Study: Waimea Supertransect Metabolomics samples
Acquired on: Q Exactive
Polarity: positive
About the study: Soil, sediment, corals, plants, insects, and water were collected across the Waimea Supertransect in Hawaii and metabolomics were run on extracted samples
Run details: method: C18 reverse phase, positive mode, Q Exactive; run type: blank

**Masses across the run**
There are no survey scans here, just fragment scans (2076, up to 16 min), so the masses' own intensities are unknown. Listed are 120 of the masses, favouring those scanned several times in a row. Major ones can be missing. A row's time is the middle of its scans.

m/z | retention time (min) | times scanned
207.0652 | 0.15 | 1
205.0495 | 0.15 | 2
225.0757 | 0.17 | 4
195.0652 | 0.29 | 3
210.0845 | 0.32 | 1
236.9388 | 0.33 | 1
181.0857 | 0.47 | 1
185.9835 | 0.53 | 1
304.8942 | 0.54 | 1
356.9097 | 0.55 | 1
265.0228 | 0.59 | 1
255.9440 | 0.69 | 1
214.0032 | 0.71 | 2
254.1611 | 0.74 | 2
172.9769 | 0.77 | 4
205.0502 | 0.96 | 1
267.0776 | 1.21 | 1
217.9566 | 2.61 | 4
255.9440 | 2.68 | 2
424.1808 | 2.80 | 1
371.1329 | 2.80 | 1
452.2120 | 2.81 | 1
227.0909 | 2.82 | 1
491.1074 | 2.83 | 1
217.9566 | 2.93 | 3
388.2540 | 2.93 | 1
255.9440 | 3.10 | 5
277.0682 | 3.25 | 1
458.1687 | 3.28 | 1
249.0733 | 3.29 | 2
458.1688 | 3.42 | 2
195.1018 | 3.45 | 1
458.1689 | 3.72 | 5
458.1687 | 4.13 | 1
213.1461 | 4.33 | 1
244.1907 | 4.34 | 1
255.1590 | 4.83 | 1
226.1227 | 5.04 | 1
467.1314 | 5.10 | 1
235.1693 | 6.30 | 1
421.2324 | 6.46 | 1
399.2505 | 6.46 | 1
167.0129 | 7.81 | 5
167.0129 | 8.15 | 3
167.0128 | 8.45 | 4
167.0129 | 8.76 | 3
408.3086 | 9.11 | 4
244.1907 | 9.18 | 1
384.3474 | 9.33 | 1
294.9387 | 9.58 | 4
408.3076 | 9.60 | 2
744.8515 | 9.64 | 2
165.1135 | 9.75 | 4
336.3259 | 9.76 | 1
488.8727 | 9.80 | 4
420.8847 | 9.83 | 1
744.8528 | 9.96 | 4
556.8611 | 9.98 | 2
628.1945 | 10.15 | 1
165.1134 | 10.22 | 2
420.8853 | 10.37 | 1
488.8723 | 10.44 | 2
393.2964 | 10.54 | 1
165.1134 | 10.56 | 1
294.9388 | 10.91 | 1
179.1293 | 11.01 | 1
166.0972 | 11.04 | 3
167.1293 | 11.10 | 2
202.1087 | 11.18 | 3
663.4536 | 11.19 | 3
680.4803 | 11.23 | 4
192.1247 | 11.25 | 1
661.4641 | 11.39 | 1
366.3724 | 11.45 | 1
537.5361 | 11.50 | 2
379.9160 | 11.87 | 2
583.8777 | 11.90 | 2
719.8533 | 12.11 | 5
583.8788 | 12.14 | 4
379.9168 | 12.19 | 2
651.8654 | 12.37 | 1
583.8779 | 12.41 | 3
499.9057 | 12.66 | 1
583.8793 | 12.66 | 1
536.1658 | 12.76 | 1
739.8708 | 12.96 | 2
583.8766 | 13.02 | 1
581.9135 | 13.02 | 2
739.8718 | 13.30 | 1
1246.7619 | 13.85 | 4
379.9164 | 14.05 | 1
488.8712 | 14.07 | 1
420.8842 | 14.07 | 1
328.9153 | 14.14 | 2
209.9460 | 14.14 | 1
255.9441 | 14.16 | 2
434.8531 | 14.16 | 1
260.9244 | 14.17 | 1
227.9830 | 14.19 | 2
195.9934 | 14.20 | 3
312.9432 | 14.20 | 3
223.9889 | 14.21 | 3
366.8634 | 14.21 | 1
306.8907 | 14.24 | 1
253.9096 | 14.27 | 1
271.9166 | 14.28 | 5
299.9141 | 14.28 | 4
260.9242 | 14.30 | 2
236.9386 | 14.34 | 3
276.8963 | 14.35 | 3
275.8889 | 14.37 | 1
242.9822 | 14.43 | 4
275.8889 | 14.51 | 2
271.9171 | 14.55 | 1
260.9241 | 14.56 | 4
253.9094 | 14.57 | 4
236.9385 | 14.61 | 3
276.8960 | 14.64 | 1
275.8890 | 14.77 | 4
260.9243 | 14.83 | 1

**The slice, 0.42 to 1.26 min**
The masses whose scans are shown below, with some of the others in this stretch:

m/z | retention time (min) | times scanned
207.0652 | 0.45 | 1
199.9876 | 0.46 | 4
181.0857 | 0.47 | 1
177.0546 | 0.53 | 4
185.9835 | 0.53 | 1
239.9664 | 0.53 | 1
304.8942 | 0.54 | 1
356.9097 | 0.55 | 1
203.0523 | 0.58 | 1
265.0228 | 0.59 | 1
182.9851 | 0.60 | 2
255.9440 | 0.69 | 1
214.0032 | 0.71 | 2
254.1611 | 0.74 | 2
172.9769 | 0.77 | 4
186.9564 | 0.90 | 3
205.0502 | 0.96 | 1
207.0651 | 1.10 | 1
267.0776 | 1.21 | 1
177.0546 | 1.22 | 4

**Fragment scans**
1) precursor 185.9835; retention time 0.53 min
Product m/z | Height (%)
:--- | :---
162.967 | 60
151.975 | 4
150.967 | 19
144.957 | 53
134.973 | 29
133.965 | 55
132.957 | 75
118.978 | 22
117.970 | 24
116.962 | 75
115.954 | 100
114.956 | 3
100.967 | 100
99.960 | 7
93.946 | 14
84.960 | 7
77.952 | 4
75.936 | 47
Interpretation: Likely inorganic or metal-containing ion. Confidence 0.80.

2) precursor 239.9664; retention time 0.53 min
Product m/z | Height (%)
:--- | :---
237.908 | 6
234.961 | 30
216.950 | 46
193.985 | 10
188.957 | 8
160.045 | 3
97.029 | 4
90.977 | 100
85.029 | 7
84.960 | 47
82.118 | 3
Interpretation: Likely inorganic or metal-containing ion. A better scan would help confirm this. Confidence 0.78.

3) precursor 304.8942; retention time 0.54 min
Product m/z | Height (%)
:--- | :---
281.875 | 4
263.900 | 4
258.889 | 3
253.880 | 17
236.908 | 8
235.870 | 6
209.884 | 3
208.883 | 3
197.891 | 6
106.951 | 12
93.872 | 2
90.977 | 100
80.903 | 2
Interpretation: Likely inorganic or metal-containing ion. Confidence 0.80.

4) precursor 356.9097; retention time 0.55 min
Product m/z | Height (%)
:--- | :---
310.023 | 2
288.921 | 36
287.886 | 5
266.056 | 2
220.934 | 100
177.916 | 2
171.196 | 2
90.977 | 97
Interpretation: Likely inorganic or metal-containing ion. A better scan would help confirm this. Confidence 0.75.

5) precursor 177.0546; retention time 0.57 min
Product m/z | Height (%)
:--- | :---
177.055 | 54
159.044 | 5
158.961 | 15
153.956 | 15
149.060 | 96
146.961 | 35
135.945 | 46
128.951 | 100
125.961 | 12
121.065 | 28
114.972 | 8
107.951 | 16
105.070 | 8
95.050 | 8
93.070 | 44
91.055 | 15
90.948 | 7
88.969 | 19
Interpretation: Best ion formula, uncertain: C10H9O3+. Much of the strong signal is not assigned to this ion.

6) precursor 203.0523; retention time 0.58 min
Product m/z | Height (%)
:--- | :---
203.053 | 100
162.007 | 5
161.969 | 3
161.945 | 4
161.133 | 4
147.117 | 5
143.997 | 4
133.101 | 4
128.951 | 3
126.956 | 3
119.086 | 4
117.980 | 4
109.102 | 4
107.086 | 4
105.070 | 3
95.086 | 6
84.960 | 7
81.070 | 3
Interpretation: Best ion formula, uncertain: C6H12NaO6+. A better scan would help confirm this.

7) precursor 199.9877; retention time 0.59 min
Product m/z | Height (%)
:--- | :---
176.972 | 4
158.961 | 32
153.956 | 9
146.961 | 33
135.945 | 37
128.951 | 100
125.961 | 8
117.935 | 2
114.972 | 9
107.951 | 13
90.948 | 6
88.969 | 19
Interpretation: Likely inorganic or metal-containing ion. Confidence 0.80.

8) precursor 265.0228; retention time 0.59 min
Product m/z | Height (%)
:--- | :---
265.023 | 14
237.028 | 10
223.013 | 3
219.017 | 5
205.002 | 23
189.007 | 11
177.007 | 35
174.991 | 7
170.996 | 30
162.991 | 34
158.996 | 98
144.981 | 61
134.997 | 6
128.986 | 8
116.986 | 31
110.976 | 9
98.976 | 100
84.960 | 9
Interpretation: Probably not a sample metabolite as such: calcium adduct ion, CaC7H13O8+. Confidence 0.97.

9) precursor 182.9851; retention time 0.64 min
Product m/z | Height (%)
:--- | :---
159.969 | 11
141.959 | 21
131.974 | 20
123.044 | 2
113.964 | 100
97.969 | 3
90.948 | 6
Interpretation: Likely inorganic or metal-containing ion. Confidence 0.80.

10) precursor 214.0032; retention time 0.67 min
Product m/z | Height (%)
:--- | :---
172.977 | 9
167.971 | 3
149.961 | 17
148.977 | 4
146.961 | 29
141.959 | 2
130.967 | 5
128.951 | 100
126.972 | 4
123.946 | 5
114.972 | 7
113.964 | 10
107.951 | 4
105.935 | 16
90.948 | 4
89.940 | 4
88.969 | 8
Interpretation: Likely inorganic or metal-containing ion. Confidence 0.80.

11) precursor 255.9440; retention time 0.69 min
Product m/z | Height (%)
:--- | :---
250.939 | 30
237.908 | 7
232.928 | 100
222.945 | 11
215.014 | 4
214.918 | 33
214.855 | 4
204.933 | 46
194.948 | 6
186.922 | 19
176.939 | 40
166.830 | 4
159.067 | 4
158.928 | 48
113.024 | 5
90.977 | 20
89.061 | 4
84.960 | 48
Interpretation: Likely inorganic or metal-containing ion. Confidence 0.80.

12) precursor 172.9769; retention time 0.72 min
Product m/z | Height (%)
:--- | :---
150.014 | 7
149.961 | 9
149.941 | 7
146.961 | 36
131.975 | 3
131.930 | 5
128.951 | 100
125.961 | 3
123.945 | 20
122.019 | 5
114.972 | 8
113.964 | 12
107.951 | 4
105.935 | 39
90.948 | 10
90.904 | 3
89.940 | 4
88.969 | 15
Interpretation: Likely inorganic or metal-containing ion. Confidence 0.80.

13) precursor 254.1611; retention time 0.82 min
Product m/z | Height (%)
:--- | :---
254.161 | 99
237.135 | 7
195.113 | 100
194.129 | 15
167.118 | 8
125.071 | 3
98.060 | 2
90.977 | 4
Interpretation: [M+H]+ of C11H19N5O2; a weak lead is Verpacamide A, NC(N)=NCCCC1NC(=O)C2CCCN2C1=O or something close to it. Confidence 0.60. Class: Carboxylic acids and derivatives.
Annotated peaks:
- 167.118 = C9H15N2O+ (loss of C2H5N3O)
- 194.129 = C10H16N3O+ (loss of CH4N2O)
- 195.113 = C10H15N2O2+ (loss of CH5N3)
- 237.135 = C11H17N4O2+ (loss of NH3)
- 254.161 = precursor

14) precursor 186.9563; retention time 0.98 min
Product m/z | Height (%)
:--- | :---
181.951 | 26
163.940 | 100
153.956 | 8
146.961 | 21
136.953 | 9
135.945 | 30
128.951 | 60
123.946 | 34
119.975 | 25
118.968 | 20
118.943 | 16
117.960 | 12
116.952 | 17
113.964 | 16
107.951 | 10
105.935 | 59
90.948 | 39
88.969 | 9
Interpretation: Likely inorganic or metal-containing ion. Confidence 0.80.

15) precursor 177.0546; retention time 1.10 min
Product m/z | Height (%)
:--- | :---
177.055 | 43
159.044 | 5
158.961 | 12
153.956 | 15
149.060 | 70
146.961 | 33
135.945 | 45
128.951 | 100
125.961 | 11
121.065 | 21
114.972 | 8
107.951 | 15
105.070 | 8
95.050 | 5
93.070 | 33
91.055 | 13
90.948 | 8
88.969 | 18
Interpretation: Best ion formula, uncertain: C10H9O3+. Much of the strong signal is not assigned to this ion.

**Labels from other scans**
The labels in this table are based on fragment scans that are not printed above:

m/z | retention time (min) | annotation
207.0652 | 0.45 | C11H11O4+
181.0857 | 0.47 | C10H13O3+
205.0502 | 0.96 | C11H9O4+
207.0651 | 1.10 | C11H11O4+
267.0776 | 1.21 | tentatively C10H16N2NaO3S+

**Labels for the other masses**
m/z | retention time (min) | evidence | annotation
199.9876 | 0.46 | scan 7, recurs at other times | probably an inorganic or metal-containing ion (perhaps background, or a peak's tail)
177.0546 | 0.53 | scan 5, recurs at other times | tentatively C10H9O3+ (the spectrum may be mixed) (perhaps background, or a peak's tail)
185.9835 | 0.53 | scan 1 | probably an inorganic or metal-containing ion
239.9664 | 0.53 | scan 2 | probably an inorganic or metal-containing ion
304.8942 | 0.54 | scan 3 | probably an inorganic or metal-containing ion
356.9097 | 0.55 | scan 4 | probably an inorganic or metal-containing ion
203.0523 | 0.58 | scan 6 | tentatively C6H12NaO6+
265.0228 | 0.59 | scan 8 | probably a calcium adduct ion
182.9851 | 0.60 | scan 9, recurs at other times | probably an inorganic or metal-containing ion (perhaps background, or a peak's tail)
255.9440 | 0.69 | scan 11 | probably an inorganic or metal-containing ion
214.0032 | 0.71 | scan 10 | probably an inorganic or metal-containing ion
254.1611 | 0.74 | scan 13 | tentatively Verpacamide A or an isomer, C11H19N5O2 [M+H]+
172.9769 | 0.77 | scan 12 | probably an inorganic or metal-containing ion
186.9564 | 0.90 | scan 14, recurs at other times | probably an inorganic or metal-containing ion (perhaps background, or a peak's tail)
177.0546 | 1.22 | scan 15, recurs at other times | tentatively C10H9O3+ (the spectrum may be mixed) (perhaps background, or a peak's tail)